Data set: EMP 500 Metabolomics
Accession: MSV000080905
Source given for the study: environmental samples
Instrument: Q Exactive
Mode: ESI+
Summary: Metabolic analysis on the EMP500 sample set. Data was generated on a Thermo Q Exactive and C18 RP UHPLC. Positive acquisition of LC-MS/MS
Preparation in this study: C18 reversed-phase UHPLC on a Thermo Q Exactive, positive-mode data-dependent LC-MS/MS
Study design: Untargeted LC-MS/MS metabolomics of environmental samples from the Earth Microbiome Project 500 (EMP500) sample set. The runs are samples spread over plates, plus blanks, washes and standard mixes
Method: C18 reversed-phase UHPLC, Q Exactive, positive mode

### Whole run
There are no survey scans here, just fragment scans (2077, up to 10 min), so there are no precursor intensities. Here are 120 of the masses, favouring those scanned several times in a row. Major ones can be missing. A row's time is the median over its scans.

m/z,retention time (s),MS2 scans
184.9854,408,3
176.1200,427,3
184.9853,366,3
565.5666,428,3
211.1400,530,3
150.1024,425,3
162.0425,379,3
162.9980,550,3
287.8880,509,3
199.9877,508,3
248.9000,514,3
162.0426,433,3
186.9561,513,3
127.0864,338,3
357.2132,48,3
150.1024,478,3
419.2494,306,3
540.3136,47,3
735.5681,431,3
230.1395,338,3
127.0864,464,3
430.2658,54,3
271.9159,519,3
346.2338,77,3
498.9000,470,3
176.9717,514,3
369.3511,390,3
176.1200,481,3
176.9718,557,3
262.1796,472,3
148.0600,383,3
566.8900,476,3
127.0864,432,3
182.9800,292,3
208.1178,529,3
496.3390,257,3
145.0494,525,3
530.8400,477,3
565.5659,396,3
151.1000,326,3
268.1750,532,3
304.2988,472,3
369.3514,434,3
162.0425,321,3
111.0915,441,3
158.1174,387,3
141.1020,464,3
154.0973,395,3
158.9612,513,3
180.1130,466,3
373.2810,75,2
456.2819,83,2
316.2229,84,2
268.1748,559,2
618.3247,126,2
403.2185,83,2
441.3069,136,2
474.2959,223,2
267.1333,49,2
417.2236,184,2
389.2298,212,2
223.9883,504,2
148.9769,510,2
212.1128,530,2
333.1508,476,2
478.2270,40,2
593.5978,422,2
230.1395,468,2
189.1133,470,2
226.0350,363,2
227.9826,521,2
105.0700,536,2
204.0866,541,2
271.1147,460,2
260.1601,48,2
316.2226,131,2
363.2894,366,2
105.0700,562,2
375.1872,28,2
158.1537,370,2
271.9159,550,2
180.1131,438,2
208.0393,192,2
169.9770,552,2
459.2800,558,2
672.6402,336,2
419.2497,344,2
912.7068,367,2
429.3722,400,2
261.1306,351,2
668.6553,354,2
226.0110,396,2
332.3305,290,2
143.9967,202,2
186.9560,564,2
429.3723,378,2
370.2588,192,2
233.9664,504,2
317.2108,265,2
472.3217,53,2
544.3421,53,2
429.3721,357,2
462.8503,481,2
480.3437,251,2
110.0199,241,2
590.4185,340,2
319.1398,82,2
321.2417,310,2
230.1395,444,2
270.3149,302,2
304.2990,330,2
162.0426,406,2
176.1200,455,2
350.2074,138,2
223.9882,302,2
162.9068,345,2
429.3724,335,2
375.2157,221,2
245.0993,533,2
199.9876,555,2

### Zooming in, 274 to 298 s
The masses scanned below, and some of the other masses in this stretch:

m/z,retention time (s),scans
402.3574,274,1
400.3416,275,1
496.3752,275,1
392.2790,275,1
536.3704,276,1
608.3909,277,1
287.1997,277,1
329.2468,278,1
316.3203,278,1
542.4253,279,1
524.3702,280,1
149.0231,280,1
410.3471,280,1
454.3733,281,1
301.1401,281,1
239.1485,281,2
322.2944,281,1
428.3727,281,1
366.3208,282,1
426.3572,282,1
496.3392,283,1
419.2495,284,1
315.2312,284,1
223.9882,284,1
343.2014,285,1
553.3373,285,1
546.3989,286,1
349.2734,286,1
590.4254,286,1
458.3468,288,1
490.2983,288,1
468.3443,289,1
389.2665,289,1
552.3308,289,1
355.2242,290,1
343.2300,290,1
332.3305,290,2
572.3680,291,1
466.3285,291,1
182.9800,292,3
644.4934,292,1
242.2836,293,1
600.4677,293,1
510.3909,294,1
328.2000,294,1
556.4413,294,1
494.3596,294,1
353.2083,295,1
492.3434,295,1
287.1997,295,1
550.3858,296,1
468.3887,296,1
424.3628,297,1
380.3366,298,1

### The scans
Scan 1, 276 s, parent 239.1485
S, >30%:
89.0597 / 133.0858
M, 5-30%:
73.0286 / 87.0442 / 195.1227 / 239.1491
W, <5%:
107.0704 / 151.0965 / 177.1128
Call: Composition C10H23O6+; not identified further. Confidence 1.00. Class: Organooxygen compounds. Possibly formed in the source.
Peaks:
  73.0286: C3H5O2+
  87.0442: C4H7O2+
  89.0597: C4H9O2+
  107.0704: C4H11O3+
  133.0858: C6H13O3+
  177.1128: C8H17O4+ (C2H6O2 lost)
  195.1227: C8H19O5+ (C2H4O lost)
  239.1491: C10H23O6+ precursor

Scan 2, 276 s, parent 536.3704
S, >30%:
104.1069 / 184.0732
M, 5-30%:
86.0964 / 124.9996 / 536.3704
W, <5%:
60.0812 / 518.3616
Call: [M+H]+ of LPC 19:1, C27H54NO7P (rule-based lipid annotation).
Peaks:
  60.0812: C3H10N+
  86.0964: C5H12N+
  104.1069: C5H14NO+
  124.9996: C2H6O4P+
  184.0732: C5H15NO4P+
  536.3704: C27H55NO7P+ precursor

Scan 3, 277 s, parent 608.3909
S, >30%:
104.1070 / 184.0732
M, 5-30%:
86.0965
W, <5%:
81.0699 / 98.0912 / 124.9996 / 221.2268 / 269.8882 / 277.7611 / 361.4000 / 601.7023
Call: Composition C30H59NO9P+; not identified further. Confidence 0.96. Class: Glycerophospholipids.
Peaks:
  86.0965: C5H12N+
  104.1070: C5H14NO+
  184.0732: C5H15NO4P+

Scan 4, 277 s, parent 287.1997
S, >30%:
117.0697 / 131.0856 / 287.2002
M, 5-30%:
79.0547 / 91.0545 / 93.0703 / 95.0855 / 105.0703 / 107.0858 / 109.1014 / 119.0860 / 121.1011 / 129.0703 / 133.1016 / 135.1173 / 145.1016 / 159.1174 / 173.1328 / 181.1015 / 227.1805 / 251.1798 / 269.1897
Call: Composition C19H27O2+; not identified further. Confidence 1.00.
Peaks:
  79.0547: C6H7+
  91.0545: C7H7+
  93.0703: C7H9+
  95.0855: C7H11+
  105.0703: C8H9+
  107.0858: C8H11+
  109.1014: C8H13+
  117.0697: C9H9+
  119.0860: C9H11+
  121.1011: C9H13+
  129.0703: C10H9+
  131.0856: C10H11+
  133.1016: C10H13+
  135.1173: C10H15+
  145.1016: C11H13+
  159.1174: C12H15+
  173.1328: C13H17+
  251.1798: C19H23+ (2 H2O lost)
  269.1897: C19H25O+ (H2O lost)
  287.2002: C19H27O2+ precursor

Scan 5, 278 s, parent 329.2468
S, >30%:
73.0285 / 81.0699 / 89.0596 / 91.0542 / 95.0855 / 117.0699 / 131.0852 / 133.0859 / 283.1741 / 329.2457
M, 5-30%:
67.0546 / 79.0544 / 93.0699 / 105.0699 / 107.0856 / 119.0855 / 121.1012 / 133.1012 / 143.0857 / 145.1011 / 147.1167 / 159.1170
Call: Composition C22H33O2+; not identified further. Confidence 1.00.
Peaks:
  67.0546: C5H7+
  73.0285: C3H5O2+
  79.0544: C6H7+
  81.0699: C6H9+
  91.0542: C7H7+
  93.0699: C7H9+
  95.0855: C7H11+
  105.0699: C8H9+
  107.0856: C8H11+
  117.0699: C9H9+
  119.0855: C9H11+
  121.1012: C9H13+
  131.0852: C10H11+
  133.1012: C10H13+
  143.0857: C11H11+
  145.1011: C11H13+
  147.1167: C11H15+
  159.1170: C12H15+
  329.2457: C22H33O2+ precursor

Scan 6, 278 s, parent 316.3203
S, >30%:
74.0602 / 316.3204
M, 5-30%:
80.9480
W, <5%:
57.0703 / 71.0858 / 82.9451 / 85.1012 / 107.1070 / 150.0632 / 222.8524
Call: Likely formula C19H41NO2 ([M+H]+, ion C19H42NO2+). Confidence 0.97.
Peaks:
  57.0703: C4H9+
  74.0602: C3H8NO+
  316.3204: C19H42NO2+ precursor

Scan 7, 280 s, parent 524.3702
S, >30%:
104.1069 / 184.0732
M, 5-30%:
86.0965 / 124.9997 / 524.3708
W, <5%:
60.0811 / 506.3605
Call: Lipid: LPC 18:0 (C26H54NO7P, [M+H]+).
Peaks:
  86.0965: C5H12N+
  104.1069: C5H14NO+
  124.9997: C2H6O4P+
  184.0732: C5H15NO4P+
  506.3605: C26H53NO6P+ (H2O lost)
  524.3708: C26H55NO7P+ precursor

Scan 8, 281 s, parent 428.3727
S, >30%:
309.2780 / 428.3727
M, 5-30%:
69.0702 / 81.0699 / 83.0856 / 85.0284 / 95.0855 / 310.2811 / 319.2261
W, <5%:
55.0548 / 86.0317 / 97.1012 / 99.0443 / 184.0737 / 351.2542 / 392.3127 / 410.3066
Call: Composition C25H50NO4+; not identified further. Confidence 0.99.
Candidates for C25H50NO4 [M]+, with the chance of each:
  CCCCCCCCC=CCCCCCCCC(=O)OCC[N+](C)(CCO)CCO, p=21%
  CCCCCCCCC=CCCCCCCCC(=O)OCC[N+](C)(C)CC(O)CO, p=4%
  not listed, p=75%
Peaks:
  69.0702: C5H9+
  81.0699: C6H9+
  83.0856: C6H11+
  85.0284: C4H5O2+
  95.0855: C7H11+
  309.2780: C20H37O2+
  428.3727: C25H50NO4+ precursor

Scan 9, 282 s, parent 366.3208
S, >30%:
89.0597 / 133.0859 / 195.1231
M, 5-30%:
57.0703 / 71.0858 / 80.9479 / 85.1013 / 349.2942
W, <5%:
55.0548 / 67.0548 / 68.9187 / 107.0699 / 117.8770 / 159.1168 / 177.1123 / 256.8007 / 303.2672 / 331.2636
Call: Likely formula C19H40O5 ([M+NH4]+, ion C19H44NO5+). Confidence 0.98. Class: Organooxygen compounds.
Candidates for C19H40O5 [M+NH4]+, with the chance of each:
  2-[2-[2-(2-undecoxyethoxy)ethoxy]ethoxy]ethanol, CCCCCCCCCCCOCCOCCOCCOCCO, p=50%
  2-[2-[2-[2-(9-methyldecoxy)ethoxy]ethoxy]ethoxy]ethanol, CC(C)CCCCCCCCOCCOCCOCCOCCO, p=4%
  not listed, p=46%
Peaks:
  57.0703: C4H9+
  71.0858: C5H11+
  85.1013: C6H13+
  107.0699: C4H11O3+
  195.1231: C8H19O5+
  349.2942: C19H41O5+ (NH3 lost)

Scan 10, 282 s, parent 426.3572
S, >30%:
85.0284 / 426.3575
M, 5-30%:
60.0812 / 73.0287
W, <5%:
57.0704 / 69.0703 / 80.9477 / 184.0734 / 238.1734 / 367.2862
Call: acylcarnitine; CAR 18:1; C25H47NO4; [M+H]+.
Peaks:
  60.0812: C3H10N+
  73.0287: C3H5O2+
  85.0284: C4H5O2+
  426.3575: C25H48NO4+ precursor

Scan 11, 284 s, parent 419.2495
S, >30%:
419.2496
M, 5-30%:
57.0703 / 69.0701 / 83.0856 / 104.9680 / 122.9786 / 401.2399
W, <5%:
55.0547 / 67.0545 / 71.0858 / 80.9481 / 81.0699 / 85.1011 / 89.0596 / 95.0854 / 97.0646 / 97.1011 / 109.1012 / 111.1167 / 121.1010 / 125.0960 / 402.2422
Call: Losses from the precursor: H2O to 401.2399. Fragments with one fitting formula: 121.1010 C9H13+, 111.1167 C8H15+, 109.1012 C8H13+, 97.1011 C7H13+, 95.0854 C7H11+, 89.0596 C4H9O2+, 85.1011 C6H13+, 83.0856 C6H11+, 81.0699 C6H9+, 71.0858 C5H11+, 69.0701 C5H9+, 67.0545 C5H7+, 57.0703 C4H9+, 55.0547 C4H7+.

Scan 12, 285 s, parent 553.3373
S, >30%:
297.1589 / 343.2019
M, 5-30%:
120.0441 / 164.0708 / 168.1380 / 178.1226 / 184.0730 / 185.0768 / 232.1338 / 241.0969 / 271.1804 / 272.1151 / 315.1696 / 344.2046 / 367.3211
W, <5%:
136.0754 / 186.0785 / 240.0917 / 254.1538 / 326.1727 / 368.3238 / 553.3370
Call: Best ion formula, uncertain: C31H45N4O5+. Confidence 0.78.
Peaks:
  120.0441: C7H6NO+
  164.0708: C9H10NO2+
  168.1380: C10H18NO+
  178.1226: C11H16NO+
  232.1338: C14H18NO2+
  241.0969: C14H13N2O2+
  271.1804: C17H23N2O+
  297.1589: C18H21N2O2+
  315.1696: C18H23N2O3+
  343.2019: C20H27N2O3+
  553.3370: C31H45N4O5+ precursor

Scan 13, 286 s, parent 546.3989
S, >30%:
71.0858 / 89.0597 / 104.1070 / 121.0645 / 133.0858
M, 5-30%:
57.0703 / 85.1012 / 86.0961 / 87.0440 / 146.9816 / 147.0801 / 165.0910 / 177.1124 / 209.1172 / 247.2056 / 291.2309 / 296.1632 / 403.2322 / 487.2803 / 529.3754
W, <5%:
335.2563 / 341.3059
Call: Composition C29H56NO8+; not identified further. Confidence 1.00. Class: Phenol ethers.
Peaks:
  57.0703: C4H9+
  71.0858: C5H11+
  85.1012: C6H13+
  87.0440: C4H7O2+
  121.0645: C8H9O+
  147.0801: C10H11O+
  165.0910: C10H13O2+
  209.1172: C12H17O3+
  247.2056: C17H27O+
  291.2309: C19H31O2+
  296.1632: C19H22NO2+
  403.2322: C20H35O8+
  529.3754: C29H53O8+ (NH3 lost)

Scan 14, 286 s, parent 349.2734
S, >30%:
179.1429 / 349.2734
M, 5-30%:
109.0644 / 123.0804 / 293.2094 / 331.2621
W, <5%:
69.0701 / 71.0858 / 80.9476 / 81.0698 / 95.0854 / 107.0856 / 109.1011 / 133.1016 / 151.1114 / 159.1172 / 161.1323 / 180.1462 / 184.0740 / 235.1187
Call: Composition C22H37O3+; not identified further. Confidence 1.00.
Peaks:
  109.0644: C7H9O+
  123.0804: C8H11O+
  179.1429: C12H19O+
  331.2621: C22H35O2+ (H2O lost)
  349.2734: C22H37O3+ precursor

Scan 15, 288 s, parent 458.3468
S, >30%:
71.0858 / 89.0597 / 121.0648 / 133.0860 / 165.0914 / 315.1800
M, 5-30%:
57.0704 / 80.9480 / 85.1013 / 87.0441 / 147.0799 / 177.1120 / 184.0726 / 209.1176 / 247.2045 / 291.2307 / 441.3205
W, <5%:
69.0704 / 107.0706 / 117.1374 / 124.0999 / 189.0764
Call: Composition C25H48NO6+; not identified further. Confidence 1.00. Class: Benzene and substituted derivatives.
Peaks:
  57.0704: C4H9+
  71.0858: C5H11+
  85.1013: C6H13+
  87.0441: C4H7O2+
  107.0706: C4H11O3+
  121.0648: C8H9O+
  147.0799: C10H11O+
  165.0914: C10H13O2+
  209.1176: C12H17O3+
  247.2045: C17H27O+
  315.1800: C16H27O6+
  441.3205: C25H45O6+ (NH3 lost)

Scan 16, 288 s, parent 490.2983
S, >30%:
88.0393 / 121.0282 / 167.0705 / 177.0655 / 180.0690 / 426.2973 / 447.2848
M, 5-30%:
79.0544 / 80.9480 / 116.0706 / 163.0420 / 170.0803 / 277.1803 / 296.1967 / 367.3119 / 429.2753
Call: Fragments with one fitting formula: 167.0705 C9H11O3+, 116.0706 C5H10NO2+, 88.0393 C3H6NO2+, 79.0544 C6H7+.

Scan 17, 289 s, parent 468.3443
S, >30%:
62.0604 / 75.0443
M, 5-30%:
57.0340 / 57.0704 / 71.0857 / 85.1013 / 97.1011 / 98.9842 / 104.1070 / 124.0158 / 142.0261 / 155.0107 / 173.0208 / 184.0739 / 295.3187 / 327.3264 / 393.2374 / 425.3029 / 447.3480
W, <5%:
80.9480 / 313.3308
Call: Composition C23H51NO6P+; not identified further. Confidence 1.00. Class: Glycerophospholipids.
Peaks:
  57.0340: C3H5O+
  57.0704: C4H9+
  62.0604: C2H8NO+
  71.0857: C5H11+
  75.0443: C3H7O2+
  85.1013: C6H13+
  97.1011: C7H13+
  98.9842: H4O4P+
  104.1070: C5H14NO+
  124.0158: C2H7NO3P+
  142.0261: C2H9NO4P+
  155.0107: C3H8O5P+
  173.0208: C3H10O6P+
  184.0739: C5H15NO4P+
  327.3264: C21H43O2+
  425.3029: C21H46O6P+ (C2H5N lost)

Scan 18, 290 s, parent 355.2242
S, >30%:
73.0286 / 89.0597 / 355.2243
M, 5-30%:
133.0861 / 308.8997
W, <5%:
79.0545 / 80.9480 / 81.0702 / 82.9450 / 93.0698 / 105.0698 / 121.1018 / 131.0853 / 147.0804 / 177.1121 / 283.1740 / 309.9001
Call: Best ion formula, uncertain: C21H32NaO3+. A better scan would help confirm this. Confidence 0.84.
Candidates for C21H32O3 [M+Na]+, with the chance of each:
  17alpha-hydroxypregnenolone, CC(=O)C1(O)CCC2C3CC=C4CC(O)CCC4(C)C3CCC21C, p=18%
  Alfaxalone, CC(=O)C1CCC2C3CCC4CC(O)CCC4(C)C3C(=O)CC12C, p=5%
  21-Hydroxypregnenolone, CC12CCC(O)CC1=CCC1C2CCC2(C)C(C(=O)CO)CCC12, p=3%
  not listed, p=74%
Peaks:
  73.0286: C3H5O2+
  79.0545: C6H7+
  93.0698: C7H9+
  105.0698: C8H9+
  131.0853: C10H11+
  147.0804: C10H11O+
  355.2243: C21H32NaO3+ precursor

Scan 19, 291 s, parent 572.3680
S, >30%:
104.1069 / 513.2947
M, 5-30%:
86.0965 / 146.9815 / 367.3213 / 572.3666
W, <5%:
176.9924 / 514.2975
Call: Likely formula C28H56NO7P ([M+Na]+, ion C28H56NNaO7P+). Confidence 0.99. Class: Glycerophospholipids.
Peaks:
  86.0965: C5H12N+
  104.1069: C5H14NO+
  146.9815: C2H5NaO4P+
  367.3213: C23H43O3+
  513.2947: C25H47NaO7P+ (C3H9N lost)
  572.3666: C28H56NNaO7P+ precursor

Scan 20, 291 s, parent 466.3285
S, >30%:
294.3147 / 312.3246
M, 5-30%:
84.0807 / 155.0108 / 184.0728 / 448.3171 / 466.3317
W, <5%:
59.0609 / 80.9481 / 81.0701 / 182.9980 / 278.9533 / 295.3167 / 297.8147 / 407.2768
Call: Likely formula C23H48NO6P ([M+H]+, ion C23H49NO6P+). Confidence 0.95. Class: Glycerophospholipids.
Peaks:
  84.0807: C5H10N+
  155.0108: C3H8O5P+
  184.0728: C5H15NO4P+
  294.3147: C20H40N+
  312.3246: C20H42NO+
  448.3171: C23H47NO5P+ (H2O lost)
  466.3317: C23H49NO6P+ precursor

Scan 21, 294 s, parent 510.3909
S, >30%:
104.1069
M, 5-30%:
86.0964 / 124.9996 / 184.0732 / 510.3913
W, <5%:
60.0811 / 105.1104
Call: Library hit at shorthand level: LPC O-18:0 | C26H56NO6P | [M+H]+. Belongs to ether lysophosphatidylcholine.
Peaks:
  60.0811: C3H10N+
  86.0964: C5H12N+
  104.1069: C5H14NO+
  124.9996: C2H6O4P+
  184.0732: C5H15NO4P+
  510.3913: C26H57NO6P+ precursor

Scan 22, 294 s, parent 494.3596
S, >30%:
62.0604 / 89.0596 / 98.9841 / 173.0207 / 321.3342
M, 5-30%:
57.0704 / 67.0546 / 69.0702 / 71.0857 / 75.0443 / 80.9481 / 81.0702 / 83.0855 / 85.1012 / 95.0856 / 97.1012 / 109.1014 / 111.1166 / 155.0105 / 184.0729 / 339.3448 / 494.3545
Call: Tentatively the lipid LPE O-20:1 (C25H52NO6P, [M+H]+). Confidence 0.67.
Peaks:
  57.0704: C4H9+
  62.0604: C2H8NO+
  67.0546: C5H7+
  69.0702: C5H9+
  71.0857: C5H11+
  75.0443: C3H7O2+
  81.0702: C6H9+
  83.0855: C6H11+
  85.1012: C6H13+
  95.0856: C7H11+
  97.1012: C7H13+
  98.9841: H4O4P+
  109.1014: C8H13+
  111.1166: C8H15+
  155.0105: C3H8O5P+
  173.0207: C3H10O6P+
  184.0729: C5H15NO4P+
  494.3545: C25H53NO6P+ precursor

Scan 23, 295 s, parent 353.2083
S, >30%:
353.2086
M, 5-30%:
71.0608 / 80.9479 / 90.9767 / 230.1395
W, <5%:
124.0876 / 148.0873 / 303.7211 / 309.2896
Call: Best ion formula, uncertain: C21H30NaO3+. A better scan would help confirm this.

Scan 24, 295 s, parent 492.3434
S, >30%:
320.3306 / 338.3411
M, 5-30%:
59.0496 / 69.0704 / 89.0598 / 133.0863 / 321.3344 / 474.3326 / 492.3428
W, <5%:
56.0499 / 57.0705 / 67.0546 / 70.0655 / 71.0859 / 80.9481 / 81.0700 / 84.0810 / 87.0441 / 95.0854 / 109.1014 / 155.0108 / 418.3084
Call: Probably LPE O-20:2, C25H50NO6P, as [M+H]+. Confidence 0.81.
Peaks:
  59.0496: C3H7O+
  67.0546: C5H7+
  69.0704: C5H9+
  81.0700: C6H9+
  84.0810: C5H10N+
  95.0854: C7H11+
  109.1014: C8H13+
  155.0108: C3H8O5P+
  320.3306: C22H42N+
  338.3411: C22H44NO+
  474.3326: C25H49NO5P+ (H2O lost)
  492.3428: C25H51NO6P+ precursor

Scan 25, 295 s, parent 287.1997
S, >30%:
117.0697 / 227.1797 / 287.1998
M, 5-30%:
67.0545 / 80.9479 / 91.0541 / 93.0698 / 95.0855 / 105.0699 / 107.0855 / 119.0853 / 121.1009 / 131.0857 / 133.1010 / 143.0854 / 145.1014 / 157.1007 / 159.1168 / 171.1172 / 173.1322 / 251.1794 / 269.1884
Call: Composition C19H27O2+; not identified further. Confidence 1.00.
Peaks:
  67.0545: C5H7+
  91.0541: C7H7+
  93.0698: C7H9+
  95.0855: C7H11+
  105.0699: C8H9+
  107.0855: C8H11+
  117.0697: C9H9+
  119.0853: C9H11+
  121.1009: C9H13+
  131.0857: C10H11+
  133.1010: C10H13+
  143.0854: C11H11+
  145.1014: C11H13+
  157.1007: C12H13+
  159.1168: C12H15+
  171.1172: C13H15+
  173.1322: C13H17+
  227.1797: C17H23+ (C2H4O2 lost)
  251.1794: C19H23+ (2 H2O lost)
  287.1998: C19H27O2+ precursor

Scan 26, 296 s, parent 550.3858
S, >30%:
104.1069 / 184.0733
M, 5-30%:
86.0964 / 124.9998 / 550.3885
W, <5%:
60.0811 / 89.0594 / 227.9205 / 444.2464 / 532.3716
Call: lysophosphatidylcholine; LPC 20:1; C28H56NO7P; [M+H]+.
Peaks:
  86.0964: C5H12N+
  104.1069: C5H14NO+
  124.9998: C2H6O4P+
  184.0733: C5H15NO4P+
  550.3885: C28H57NO7P+ precursor

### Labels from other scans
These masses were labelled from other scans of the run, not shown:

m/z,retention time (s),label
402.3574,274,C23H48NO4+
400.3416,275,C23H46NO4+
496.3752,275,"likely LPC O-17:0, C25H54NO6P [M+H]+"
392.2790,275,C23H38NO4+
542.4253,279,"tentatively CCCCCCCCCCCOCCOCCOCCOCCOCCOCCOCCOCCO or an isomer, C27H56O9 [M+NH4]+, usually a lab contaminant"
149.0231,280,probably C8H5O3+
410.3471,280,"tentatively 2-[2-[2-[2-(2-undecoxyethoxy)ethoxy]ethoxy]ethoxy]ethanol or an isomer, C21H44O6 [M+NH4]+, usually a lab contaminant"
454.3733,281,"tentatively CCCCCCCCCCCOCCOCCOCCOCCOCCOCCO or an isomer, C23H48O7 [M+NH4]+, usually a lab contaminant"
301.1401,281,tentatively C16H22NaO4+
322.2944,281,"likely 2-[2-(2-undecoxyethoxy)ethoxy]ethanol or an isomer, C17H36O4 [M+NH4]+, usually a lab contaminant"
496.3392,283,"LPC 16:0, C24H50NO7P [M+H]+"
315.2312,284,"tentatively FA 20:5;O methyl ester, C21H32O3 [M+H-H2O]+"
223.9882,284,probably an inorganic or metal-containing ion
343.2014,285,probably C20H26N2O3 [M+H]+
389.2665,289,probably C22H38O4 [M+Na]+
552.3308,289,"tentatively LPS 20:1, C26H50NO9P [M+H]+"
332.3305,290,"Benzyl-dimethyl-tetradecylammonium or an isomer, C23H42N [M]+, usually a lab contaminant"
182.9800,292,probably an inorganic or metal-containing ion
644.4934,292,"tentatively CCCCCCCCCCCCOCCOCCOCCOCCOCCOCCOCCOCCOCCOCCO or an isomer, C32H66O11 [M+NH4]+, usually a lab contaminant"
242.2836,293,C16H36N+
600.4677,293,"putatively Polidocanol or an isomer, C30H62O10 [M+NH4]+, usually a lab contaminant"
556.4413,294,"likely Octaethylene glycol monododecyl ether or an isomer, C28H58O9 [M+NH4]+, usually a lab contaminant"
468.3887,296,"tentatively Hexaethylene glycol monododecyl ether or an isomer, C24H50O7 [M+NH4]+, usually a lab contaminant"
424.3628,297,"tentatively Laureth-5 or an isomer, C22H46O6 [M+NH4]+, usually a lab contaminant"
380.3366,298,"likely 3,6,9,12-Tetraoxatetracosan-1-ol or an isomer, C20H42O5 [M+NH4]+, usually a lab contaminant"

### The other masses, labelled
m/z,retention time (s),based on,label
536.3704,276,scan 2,"LPC 19:1, C27H54NO7P [M+H]+"
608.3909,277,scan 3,C30H59NO9P+
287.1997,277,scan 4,C19H27O2+
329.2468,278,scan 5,C22H33O2+
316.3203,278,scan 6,probably C19H41NO2 [M+H]+
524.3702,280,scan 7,"LPC 18:0, C26H54NO7P [M+H]+"
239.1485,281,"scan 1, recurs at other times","C10H23O6+ (perhaps background, or a peak's tail)"
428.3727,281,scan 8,C25H50NO4+
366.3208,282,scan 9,probably C19H40O5 [M+NH4]+
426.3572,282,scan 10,"CAR 18:1, C25H47NO4 [M+H]+"
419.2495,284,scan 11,not assigned
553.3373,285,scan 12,tentatively C31H45N4O5+
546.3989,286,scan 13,C29H56NO8+
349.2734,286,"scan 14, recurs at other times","C22H37O3+ (perhaps background, or a peak's tail)"
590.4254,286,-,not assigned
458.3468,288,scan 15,C25H48NO6+
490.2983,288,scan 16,not assigned
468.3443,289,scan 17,C23H51NO6P+
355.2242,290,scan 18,tentatively C21H32NaO3+
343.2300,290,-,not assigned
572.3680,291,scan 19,probably C28H56NO7P [M+Na]+
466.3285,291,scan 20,probably C23H48NO6P [M+H]+
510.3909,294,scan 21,"putatively LPC O-18:0, C26H56NO6P [M+H]+"
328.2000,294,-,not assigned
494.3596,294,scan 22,"tentatively LPE O-20:1, C25H52NO6P [M+H]+"
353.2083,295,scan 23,tentatively C21H30NaO3+
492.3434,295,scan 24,"likely LPE O-20:2, C25H50NO6P [M+H]+"
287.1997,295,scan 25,C19H27O2+
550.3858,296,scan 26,"LPC 20:1, C28H56NO7P [M+H]+"